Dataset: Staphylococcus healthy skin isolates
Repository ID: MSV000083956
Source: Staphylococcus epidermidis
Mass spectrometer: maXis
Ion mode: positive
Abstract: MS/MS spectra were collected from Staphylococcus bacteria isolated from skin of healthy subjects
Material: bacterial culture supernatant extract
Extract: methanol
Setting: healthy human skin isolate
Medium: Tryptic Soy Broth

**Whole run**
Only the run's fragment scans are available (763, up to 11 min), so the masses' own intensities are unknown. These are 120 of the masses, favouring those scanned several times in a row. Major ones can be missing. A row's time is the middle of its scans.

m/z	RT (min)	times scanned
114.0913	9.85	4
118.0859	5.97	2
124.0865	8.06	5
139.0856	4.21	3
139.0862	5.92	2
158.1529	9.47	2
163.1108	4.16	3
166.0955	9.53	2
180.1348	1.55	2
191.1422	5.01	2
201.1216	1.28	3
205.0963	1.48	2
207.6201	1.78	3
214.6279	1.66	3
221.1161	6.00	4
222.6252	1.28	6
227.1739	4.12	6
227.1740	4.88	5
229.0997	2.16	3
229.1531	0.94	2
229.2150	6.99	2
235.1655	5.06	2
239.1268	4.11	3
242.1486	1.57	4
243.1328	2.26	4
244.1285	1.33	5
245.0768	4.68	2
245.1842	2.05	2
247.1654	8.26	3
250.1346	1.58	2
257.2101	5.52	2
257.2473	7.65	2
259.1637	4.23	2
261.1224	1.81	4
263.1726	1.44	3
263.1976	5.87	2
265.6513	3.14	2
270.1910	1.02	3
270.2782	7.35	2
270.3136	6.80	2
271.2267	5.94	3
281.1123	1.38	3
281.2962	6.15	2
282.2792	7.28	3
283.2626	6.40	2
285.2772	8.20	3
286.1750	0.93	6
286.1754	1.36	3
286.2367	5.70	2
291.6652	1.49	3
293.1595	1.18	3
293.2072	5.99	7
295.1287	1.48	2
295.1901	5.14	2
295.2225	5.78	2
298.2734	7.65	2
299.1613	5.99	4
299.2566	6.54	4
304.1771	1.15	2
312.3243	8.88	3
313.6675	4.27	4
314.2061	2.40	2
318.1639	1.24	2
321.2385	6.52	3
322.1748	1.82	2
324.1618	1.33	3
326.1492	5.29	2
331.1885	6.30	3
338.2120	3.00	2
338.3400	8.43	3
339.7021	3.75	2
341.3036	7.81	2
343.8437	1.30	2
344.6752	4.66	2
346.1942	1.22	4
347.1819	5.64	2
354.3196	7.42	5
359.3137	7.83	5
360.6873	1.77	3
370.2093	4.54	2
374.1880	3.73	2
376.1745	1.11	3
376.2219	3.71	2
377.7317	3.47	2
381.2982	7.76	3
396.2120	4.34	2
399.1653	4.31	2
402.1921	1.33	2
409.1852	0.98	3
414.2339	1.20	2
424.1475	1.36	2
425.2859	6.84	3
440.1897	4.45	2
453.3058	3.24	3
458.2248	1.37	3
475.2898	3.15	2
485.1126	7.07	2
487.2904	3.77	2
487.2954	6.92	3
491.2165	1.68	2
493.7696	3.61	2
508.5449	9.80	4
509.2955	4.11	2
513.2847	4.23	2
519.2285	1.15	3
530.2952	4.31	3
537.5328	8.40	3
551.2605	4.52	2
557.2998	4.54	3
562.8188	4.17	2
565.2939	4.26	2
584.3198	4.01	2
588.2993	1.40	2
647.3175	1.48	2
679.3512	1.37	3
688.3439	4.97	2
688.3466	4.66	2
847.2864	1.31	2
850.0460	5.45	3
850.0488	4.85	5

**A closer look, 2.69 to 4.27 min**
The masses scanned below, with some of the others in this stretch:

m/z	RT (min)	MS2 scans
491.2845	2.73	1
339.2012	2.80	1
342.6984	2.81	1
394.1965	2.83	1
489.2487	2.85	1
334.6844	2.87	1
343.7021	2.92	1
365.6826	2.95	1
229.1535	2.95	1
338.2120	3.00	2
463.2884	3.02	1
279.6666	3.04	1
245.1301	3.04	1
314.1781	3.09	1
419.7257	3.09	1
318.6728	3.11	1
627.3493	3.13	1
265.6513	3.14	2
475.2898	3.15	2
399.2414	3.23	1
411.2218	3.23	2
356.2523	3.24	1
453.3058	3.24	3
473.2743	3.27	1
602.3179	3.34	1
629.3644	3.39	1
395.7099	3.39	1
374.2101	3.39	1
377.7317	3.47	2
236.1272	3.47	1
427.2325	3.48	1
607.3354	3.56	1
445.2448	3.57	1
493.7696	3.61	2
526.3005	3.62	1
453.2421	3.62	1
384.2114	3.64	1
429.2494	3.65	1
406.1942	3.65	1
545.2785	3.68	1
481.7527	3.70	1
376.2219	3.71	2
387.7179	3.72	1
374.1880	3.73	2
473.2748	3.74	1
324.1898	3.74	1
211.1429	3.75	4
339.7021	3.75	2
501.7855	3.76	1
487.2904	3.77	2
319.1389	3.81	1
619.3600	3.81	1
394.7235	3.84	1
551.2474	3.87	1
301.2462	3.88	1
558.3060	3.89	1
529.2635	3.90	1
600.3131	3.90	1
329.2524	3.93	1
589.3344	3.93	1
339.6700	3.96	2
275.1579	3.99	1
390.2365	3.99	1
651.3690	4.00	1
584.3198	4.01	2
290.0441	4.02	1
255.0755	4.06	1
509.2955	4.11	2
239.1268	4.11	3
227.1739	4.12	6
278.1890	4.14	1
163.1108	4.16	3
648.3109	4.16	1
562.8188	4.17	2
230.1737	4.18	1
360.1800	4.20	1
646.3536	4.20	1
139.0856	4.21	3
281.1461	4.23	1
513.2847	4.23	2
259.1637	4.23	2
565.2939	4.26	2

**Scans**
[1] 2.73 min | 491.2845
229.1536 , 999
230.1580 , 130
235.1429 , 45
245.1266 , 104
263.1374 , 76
Composition C25H39N4O6+; not identified further. (p = 0.99).
Peaks: 229.1536: C11H21N2O3+; 235.1429: C13H19N2O2+

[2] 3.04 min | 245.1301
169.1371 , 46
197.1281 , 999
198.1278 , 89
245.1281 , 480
C11H21N2O2S+; most likely C11H20N2O2S as [M+H]+. No structure assigned. (p = 0.93). Class: Carboximidic acids and derivatives.
Chance of each structure for C11H20N2O2S [M+H]+: 10% cyclo(L-leucyl-methionyl), CSCCC1NC(=O)C(CC(C)C)NC1=O; 4% 3-butan-2-yl-6-(2-methylsulfanylethyl)piperazine-2,5-dione, CCC(C)C1NC(=O)C(CCSC)NC1=O (in silico); 86% not listed
Peaks: 197.1281: C10H17N2O2+ (loss of CH4S)

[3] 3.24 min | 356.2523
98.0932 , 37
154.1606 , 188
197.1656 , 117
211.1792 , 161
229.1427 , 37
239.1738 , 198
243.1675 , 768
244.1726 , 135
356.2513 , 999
C18H34N3O4+; most likely C18H33N3O4 as [M+H]+. No structure assigned. (p = 0.75). Class: Carboxylic acids and derivatives. This scan alone may not settle the call.
Peaks: 154.1606: C10H20N+; 197.1656: C11H21N2O+; 211.1792: C12H23N2O+; 229.1427: C12H21O4+; 239.1738: C13H23N2O2+; 243.1675: C12H23N2O3+; 356.2513: precursor

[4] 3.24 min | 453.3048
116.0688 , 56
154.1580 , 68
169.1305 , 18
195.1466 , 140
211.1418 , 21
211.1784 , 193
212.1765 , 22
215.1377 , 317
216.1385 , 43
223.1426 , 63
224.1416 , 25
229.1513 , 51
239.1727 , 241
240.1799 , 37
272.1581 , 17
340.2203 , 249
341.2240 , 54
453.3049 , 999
C23H41N4O5+; most likely C23H40N4O5 as [M+H]+. No structure assigned. This scan alone may not settle the call. (p = 0.71).
Peaks: 154.1580: C10H20N+; 211.1784: C12H23N2O+; 212.1765: C11H22N3O+; 215.1377: C10H19N2O3+; 223.1426: C12H19N2O2+; 272.1581: C12H22N3O4+; 340.2203: C17H30N3O4+; 453.3049: precursor

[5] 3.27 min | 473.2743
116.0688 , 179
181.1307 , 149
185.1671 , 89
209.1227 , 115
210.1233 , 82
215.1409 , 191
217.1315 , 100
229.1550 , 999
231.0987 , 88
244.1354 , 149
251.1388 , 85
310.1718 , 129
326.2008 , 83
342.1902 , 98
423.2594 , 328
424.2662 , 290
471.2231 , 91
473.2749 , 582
C25H37N4O5+; most likely C25H36N4O5 as [M+H]+. No structure assigned. (p = 0.90). Class: Polypeptides. This scan alone may not settle the call.
Chance of each structure for C25H36N4O5 [M+H]+: 17% CCC(C)C(NC(=O)C1CCCN1C(=O)C(Cc1ccccc1)NC(=O)C1CCCN1)C(=O)O (in silico); 3% CC(C)CC(NC(=O)C1CCCN1C(=O)C(Cc1ccccc1)NC(=O)C1CCCN1)C(=O)O (in silico); 80% not listed
Peaks: 181.1307: C5H17N4O3+; 209.1227: C6H17N4O4+; 210.1233: C10H16N3O2+; 229.1550: C11H21N2O3+; 244.1354: C15H18NO2+; 251.1388: C13H19N2O3+; 423.2594: C21H35N4O5+ (loss of C4H2); 473.2749: precursor

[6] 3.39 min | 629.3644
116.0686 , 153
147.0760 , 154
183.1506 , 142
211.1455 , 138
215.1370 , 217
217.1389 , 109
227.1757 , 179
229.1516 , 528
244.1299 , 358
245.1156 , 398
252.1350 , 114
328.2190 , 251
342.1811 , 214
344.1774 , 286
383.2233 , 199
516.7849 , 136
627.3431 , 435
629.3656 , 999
C32H49N6O7+; most likely C32H48N6O7 as [M+H]+. No structure assigned. This scan alone may not settle the call. (p = 0.80).
Chance of each structure for C32H48N6O7 [M+H]+: 24% CCC(C)C(NC(=O)C1CCCN1C(=O)C(Cc1ccccc1)NC(=O)C1CCCN1C(=O)CN)C(=O)NC(C(=O)O)C(C)C; 3% CC(C)CC(NC(=O)C1CCCN1C(=O)C(Cc1ccccc1)NC(=O)C1CCCN1C(=O)CN)C(=O)NC(C(=O)O)C(C)C (in silico); 73% not listed
Peaks: 147.0760: C5H11N2O3+; 183.1506: C10H19N2O+; 217.1389: C7H17N6O2+; 227.1757: C12H23N2O2+; 244.1299: C10H18N3O4+; 629.3656: precursor

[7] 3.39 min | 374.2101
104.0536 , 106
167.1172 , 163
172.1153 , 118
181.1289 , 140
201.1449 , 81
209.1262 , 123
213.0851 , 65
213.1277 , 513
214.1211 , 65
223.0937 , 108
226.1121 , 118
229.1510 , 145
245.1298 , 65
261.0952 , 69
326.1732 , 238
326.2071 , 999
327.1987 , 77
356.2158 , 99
Neutral losses: CH4S to 326.2071. Formula candidates: C17H32N3O4S+ 0.08.

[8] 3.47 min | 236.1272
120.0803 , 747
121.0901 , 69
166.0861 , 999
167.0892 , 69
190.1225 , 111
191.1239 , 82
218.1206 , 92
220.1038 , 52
Best ion formula, uncertain: C13H18NO3+. (p = 0.81). Class: Carboxylic acids and derivatives.
Chance of each structure for C13H17NO3 [M+H]+: 29% 2-(2-methylpropanoylamino)-3-phenylpropanoic acid, CC(C)C(=O)NC(Cc1ccccc1)C(=O)O; 16% Phe-C4:0, CCCC(=O)NC(Cc1ccccc1)C(=O)O; 55% not listed
Peaks: 120.0803: C8H10N+; 166.0861: C9H12NO2+ (loss of C4H6O); 190.1225: C12H16NO+ (loss of CH2O2)

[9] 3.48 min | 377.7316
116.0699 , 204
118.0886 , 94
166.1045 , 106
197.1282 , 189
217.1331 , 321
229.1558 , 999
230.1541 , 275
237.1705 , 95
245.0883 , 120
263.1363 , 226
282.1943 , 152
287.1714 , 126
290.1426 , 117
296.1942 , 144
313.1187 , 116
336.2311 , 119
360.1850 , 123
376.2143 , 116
Fragments with one fitting formula: 116.0699 C5H10NO2+.

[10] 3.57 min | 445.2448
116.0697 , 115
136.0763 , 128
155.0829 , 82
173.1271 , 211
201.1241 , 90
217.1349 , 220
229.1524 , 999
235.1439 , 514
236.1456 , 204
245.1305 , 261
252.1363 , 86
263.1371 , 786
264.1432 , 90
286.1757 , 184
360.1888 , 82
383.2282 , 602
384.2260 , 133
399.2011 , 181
Neutral losses: C2H6O to 399.2011. Fragments with one fitting formula: 116.0697 C5H10NO2+.

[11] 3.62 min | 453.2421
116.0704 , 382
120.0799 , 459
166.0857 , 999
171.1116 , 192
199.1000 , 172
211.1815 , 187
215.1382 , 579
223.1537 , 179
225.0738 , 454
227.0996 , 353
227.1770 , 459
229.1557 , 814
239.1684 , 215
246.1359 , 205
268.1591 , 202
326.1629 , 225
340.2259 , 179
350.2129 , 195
Fragments with one fitting formula: 116.0704 C5H10NO2+.

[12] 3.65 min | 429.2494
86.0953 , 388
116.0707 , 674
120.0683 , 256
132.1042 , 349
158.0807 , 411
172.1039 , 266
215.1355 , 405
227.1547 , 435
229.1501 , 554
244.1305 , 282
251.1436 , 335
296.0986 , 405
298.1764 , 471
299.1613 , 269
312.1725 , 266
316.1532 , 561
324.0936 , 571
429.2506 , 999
Fragments with one fitting formula: 116.0707 C5H10NO2+, 86.0953 C5H12N+. Commonly read as 86.0953 (leucine or isoleucine immonium), though other structures fit.

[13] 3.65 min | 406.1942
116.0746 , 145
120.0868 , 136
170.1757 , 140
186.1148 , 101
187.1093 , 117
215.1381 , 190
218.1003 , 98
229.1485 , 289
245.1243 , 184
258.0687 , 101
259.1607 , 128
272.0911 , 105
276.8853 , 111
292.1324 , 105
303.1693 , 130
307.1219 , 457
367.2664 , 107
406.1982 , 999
C18H29N3NaO6+; most likely C18H29N3O6 as [M+Na]+. No structure assigned. This ion alone may not settle the call. (p = 0.89).
Peaks: 245.1243: C12H18N2NaO2+; 259.1607: C10H24N2NaO4+; 406.1982: precursor

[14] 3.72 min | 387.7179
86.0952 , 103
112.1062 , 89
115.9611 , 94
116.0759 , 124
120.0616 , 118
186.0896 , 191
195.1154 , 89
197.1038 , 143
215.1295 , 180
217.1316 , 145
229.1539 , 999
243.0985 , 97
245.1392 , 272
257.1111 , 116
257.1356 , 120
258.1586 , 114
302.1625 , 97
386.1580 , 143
Fragments with one fitting formula: 86.0952 C5H12N+.

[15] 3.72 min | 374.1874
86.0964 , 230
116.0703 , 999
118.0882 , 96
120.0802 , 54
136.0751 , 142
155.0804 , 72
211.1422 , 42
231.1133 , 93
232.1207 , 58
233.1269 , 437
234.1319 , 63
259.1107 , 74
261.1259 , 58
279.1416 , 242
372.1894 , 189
Fragments with one fitting formula: 116.0703 C5H10NO2+, 86.0964 C5H12N+. Commonly read as 86.0964 (leucine or isoleucine immonium), though other structures fit.

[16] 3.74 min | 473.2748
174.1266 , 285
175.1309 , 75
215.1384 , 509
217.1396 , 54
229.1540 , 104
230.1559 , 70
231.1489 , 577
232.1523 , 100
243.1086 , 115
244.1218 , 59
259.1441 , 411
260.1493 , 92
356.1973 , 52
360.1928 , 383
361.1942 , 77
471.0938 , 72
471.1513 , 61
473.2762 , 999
Best ion formula, uncertain: C25H37N4O5+. (p = 0.78).
Peaks: 174.1266: C12H16N+; 215.1384: C10H19N2O3+; 229.1540: C11H21N2O3+; 230.1559: C15H20NO+; 231.1489: C14H19N2O+; 243.1086: C9H15N4O4+; 259.1441: C15H19N2O2+; 356.1973: C20H26N3O3+; 473.2762: precursor

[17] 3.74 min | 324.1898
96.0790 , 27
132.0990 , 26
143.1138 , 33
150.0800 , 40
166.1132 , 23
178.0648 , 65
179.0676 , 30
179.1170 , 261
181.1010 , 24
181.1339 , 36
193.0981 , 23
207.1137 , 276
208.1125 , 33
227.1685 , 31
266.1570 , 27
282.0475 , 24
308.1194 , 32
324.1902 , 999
C16H26N3O4+; most likely C16H25N3O4 as [M+H]+. No structure assigned. (p = 0.71). Class: Carboxylic acids and derivatives. This scan alone may not settle the call.
Peaks: 96.0790: C6H10N+; 178.0648: C13H8N+; 179.1170: C10H15N2O+; 181.1010: C14H13+; 181.1339: C10H17N2O+; 193.0981: C10H13N2O2+; 207.1137: C11H15N2O2+; 208.1125: C15H14N+; 324.1902: precursor

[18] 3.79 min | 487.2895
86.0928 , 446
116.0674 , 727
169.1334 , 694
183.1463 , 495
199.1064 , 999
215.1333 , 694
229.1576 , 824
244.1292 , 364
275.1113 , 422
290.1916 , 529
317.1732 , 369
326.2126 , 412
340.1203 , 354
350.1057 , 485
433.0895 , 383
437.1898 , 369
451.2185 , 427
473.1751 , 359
C26H39N4O5+; most likely C26H38N4O5 as [M+H]+. No structure assigned. This scan alone may not settle the call. (p = 0.71).
Peaks: 169.1334: C9H17N2O+; 199.1064: C9H15N2O3+; 229.1576: C16H21O+; 244.1292: C10H18N3O4+; 275.1113: C13H15N4O3+; 290.1916: C21H24N+; 317.1732: C19H25O4+; 326.2126: C21H28NO2+

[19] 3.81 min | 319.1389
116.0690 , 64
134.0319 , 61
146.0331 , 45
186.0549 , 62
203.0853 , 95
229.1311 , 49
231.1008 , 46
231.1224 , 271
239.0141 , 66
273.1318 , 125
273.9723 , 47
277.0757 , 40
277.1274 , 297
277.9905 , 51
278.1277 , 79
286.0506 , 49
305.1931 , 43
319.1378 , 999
Neutral losses: C2H2O to 277.1274, CH2O2 to 273.1318. Fragments with one fitting formula: 116.0690 C5H10NO2+. Formula candidates: C15H19N4O4+ 0.17.

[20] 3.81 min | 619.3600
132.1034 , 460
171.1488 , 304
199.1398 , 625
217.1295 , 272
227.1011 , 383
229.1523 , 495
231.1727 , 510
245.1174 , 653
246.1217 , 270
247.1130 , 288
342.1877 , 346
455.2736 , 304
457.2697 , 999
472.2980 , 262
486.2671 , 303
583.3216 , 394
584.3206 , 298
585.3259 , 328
Neutral losses: H2O + NH3 to 584.3206. Fragments with one fitting formula: 132.1034 C6H14NO2+.

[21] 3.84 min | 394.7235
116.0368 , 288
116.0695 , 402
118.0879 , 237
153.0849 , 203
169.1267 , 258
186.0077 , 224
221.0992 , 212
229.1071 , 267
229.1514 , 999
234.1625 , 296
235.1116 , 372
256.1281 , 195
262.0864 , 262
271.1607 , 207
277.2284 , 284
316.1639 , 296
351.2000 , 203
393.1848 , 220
Fragments with one fitting formula: 118.0879 C5H12NO2+, 116.0695 C5H10NO2+.

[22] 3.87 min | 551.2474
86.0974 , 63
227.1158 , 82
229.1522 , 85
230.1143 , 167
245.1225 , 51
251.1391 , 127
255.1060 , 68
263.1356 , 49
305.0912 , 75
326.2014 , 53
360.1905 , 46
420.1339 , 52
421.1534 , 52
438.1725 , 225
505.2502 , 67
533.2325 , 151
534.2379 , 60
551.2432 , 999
Fragments with one fitting formula: 86.0974 C5H12N+. Commonly read as 86.0974 (leucine or isoleucine immonium), though other structures fit.

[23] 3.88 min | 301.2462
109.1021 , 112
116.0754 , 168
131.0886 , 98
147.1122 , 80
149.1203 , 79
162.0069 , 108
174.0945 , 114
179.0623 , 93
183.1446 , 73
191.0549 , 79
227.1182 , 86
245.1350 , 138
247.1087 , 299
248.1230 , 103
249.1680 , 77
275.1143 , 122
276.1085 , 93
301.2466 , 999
Composition C16H33N2O3+; not identified further. This scan alone may not settle the call.

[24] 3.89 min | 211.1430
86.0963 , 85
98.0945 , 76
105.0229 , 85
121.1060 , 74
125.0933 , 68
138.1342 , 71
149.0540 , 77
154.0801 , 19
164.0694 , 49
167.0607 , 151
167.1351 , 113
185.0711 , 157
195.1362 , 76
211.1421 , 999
Best ion formula, uncertain: C11H19N2O2+. This scan alone may not settle the call.

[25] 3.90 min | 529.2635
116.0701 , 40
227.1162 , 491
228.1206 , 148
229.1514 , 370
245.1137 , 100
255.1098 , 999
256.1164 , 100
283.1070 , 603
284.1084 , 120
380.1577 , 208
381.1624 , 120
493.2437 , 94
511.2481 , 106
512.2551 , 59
Best ion formula, uncertain: C27H37N4O7+. This ion alone may not settle the call. (p = 0.71).
Peaks: 116.0701: C5H10NO2+; 245.1137: C10H17N2O5+; 283.1070: C16H15N2O3+; 380.1577: C21H22N3O4+; 493.2437: C27H33N4O5+ (loss of 2 H2O)

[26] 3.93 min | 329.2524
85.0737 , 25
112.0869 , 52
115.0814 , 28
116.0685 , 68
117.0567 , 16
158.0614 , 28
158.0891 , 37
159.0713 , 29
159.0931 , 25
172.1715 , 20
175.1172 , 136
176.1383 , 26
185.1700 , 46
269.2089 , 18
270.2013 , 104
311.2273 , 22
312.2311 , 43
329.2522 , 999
C16H33N4O3+; most likely C16H32N4O3 as [M+H]+. No structure assigned. (p = 0.82).
Chance of each structure for C16H32N4O3 [M+H]+: 11% C10:0 N-Acyl Arginine, CCCCCCCCCC(=O)NC(CCCNC(=N)N)C(=O)O (in silico); 89% not listed
Peaks: 112.0869: C5H10N3+; 158.0614: C10H8NO+; 159.0931: C10H11N2+; 175.1172: C6H15N4O2+; 176.1383: C7H18N3O2+; 312.2311: C16H30N3O3+ (loss of NH3); 329.2522: precursor

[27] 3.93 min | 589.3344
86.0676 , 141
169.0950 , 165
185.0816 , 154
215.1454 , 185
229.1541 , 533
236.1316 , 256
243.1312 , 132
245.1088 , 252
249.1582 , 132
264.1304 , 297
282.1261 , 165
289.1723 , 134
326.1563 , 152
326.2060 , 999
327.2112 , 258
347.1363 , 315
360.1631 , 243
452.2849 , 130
C29H45N6O7+; most likely C29H44N6O7 as [M+H]+. No structure assigned. This scan alone may not settle the call. (p = 0.77).
Peaks: 229.1541: C11H21N2O3+; 264.1304: C8H18N5O5+; 326.1563: C16H24NO6+; 347.1363: C16H19N4O5+

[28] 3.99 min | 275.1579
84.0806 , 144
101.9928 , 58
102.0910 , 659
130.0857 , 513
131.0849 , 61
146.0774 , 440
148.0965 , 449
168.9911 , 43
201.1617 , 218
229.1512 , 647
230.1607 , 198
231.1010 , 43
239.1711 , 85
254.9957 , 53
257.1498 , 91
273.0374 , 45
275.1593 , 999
C12H23N2O5+; most likely C12H22N2O5 as [M+H]+. No structure assigned. (p = 0.86). Class: Carboxylic acids and derivatives.
Peaks: 84.0806: C5H10N+; 102.0910: C5H12NO+; 130.0857: C6H12NO2+; 131.0849: C10H11+; 148.0965: C6H14NO3+; 201.1617: C10H21N2O2+ (loss of C2H2O3); 257.1498: C12H21N2O4+ (loss of H2O); 275.1593: precursor

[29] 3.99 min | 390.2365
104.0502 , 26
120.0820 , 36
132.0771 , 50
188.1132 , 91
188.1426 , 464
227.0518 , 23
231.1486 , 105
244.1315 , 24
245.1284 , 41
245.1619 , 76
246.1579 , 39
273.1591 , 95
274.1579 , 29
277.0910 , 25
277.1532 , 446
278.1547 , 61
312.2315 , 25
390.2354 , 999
Best ion formula, uncertain: C21H32N3O4+. This scan alone may not settle the call. (p = 0.75).
Peaks: 104.0502: C7H6N+; 120.0820: C8H10N+; 132.0771: C4H10N3O2+; 188.1426: C13H18N+; 231.1486: C14H19N2O+; 245.1284: C14H17N2O2+; 246.1579: C14H20N3O+; 273.1591: C16H21N2O2+; 277.1532: C15H21N2O3+; 390.2354: precursor

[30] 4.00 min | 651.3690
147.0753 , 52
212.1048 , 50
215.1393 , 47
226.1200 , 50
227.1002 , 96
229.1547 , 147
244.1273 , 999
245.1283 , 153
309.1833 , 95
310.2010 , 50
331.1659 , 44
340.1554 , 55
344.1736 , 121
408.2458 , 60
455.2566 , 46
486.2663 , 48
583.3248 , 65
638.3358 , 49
C31H51N6O9+; most likely C31H50N6O9 as [M+H]+. No structure assigned. This scan alone may not settle the call. (p = 0.85).
Peaks: 147.0753: C5H11N2O3+; 215.1393: C10H19N2O3+; 229.1547: C11H21N2O3+; 583.3248: C30H43N6O6+

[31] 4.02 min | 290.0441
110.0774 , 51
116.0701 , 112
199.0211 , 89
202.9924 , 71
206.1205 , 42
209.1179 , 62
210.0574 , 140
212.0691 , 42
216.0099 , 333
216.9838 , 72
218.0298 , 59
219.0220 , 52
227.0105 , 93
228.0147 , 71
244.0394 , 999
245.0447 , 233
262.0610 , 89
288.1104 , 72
Composition C14H12NO4S+; not identified further. This scan alone may not settle the call.

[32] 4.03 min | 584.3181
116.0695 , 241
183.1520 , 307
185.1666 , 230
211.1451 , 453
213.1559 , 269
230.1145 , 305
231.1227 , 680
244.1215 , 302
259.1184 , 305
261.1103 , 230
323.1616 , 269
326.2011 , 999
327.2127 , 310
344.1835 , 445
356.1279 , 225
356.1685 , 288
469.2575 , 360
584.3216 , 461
Fragments with one fitting formula: 116.0695 C5H10NO2+.

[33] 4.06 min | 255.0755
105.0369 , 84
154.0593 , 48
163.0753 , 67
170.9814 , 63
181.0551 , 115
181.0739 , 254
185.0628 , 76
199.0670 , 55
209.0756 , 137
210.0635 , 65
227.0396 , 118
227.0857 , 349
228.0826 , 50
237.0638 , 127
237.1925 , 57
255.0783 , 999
Composition C14H11N2O3+; not identified further. This scan alone may not settle the call.

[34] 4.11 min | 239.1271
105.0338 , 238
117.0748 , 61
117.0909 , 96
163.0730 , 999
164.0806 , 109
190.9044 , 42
Composition C13H19O4+; not identified further. This scan alone may not settle the call. Much of the strong signal is not assigned to this ion.

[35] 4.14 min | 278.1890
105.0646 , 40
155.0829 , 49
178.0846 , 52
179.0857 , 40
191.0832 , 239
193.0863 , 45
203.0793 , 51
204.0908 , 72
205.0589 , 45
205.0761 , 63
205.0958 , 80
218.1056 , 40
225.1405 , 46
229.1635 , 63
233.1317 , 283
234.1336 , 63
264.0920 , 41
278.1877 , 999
Composition C20H24N+; not identified further.

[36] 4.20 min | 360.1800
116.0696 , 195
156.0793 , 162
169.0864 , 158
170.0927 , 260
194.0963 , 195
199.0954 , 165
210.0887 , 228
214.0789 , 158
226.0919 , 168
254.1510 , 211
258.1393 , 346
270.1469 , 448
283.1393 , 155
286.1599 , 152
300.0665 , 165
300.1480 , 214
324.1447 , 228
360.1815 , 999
Best ion formula, uncertain: C20H26NO5+. This scan alone may not settle the call. (p = 0.79).
Peaks: 116.0696: C5H10NO2+; 156.0793: C11H10N+; 169.0864: C9H13O3+; 194.0963: C14H12N+; 199.0954: C10H15O4+; 270.1469: C17H20NO2+ (loss of C3H6O3); 360.1815: precursor

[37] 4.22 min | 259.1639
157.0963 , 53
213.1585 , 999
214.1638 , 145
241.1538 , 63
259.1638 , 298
C12H23N2O4+; most likely C12H22N2O4 as [M+H]+. No structure assigned. (p = 0.99). Class: Carboxylic acids and derivatives.
Chance of each structure for C12H22N2O4 [M+H]+: 36% CC(C)CC(=NO)C(=O)NC(CC(C)C)C(=O)O; 64% not listed
Peaks: 157.0963: C7H13N2O2+; 213.1585: C11H21N2O2+ (loss of CH2O2); 241.1538: C12H21N2O3+ (loss of H2O); 259.1638: precursor

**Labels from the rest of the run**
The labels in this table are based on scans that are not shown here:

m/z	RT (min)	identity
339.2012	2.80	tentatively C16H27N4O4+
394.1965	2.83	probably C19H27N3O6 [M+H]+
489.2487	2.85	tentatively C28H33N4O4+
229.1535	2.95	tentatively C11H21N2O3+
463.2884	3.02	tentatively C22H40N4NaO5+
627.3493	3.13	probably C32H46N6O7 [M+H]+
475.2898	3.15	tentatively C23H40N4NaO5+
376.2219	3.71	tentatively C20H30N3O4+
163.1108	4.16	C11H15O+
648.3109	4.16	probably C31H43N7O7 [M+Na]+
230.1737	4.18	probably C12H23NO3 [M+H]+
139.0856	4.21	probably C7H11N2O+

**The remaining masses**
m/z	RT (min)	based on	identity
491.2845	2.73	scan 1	C25H39N4O6+
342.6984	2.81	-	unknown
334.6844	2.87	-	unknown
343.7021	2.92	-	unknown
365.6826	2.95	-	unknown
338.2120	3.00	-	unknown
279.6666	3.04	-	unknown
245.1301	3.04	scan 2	probably C11H20N2O2S [M+H]+
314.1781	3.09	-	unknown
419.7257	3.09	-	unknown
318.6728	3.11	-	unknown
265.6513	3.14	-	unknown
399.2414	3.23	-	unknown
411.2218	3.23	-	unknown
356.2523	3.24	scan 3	probably C18H33N3O4 [M+H]+
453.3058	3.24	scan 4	probably C23H40N4O5 [M+H]+
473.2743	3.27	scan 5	probably C25H36N4O5 [M+H]+
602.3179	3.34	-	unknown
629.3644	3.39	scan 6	probably C32H48N6O7 [M+H]+
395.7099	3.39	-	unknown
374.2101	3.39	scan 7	unknown
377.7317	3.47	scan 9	unknown
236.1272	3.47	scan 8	tentatively C13H18NO3+
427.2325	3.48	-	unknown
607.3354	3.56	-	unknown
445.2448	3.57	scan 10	unknown
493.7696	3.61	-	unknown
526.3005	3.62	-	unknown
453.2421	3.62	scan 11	unknown
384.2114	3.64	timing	probably [M+H]+ of the molecule that gives 406.1942 (C18H29N3O6)
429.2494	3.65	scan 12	unknown
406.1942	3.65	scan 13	probably C18H29N3O6 [M+Na]+
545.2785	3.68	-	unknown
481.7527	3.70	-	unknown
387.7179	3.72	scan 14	unknown
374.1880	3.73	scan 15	unknown
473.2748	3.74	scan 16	tentatively C25H37N4O5+
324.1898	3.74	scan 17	probably C16H25N3O4 [M+H]+
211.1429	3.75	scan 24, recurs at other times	tentatively C11H19N2O2+ (perhaps background, or a peak's tail)
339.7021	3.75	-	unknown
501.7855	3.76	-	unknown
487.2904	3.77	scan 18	probably C26H38N4O5 [M+H]+
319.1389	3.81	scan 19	unknown
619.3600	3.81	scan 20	unknown
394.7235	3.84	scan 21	unknown
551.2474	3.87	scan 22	unknown
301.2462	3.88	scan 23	probably C16H33N2O3+
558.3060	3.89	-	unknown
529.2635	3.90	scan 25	tentatively C27H37N4O7+
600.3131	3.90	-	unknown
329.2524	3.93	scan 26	probably C16H32N4O3 [M+H]+
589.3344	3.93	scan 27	probably C29H44N6O7 [M+H]+
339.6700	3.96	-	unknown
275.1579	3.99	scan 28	probably C12H22N2O5 [M+H]+
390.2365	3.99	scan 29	tentatively C21H32N3O4+
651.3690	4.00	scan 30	probably C31H50N6O9 [M+H]+
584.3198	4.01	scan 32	unknown
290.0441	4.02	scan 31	probably C14H12NO4S+
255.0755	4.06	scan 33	probably C14H11N2O3+
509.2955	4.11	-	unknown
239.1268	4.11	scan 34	probably C13H19O4+ (the spectrum may be mixed)
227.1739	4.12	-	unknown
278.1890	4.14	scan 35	probably C20H24N+
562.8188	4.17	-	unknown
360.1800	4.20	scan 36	tentatively C20H26NO5+
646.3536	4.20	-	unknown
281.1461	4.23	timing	probably [M+Na]+ of the molecule that gives 259.1637 (C12H22N2O4)
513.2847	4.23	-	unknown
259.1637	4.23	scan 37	probably C12H22N2O4 [M+H]+
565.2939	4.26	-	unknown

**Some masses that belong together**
- At 3.65 min, 2 masses probably come from one molecule, C18H29N3O6: 406.1942 [M+Na]+ and 384.2114 [M+H]+.
- At 4.23 min, 2 masses probably come from one molecule, C12H22N2O4: 259.1637 [M+H]+ and 281.1461 [M+Na]+.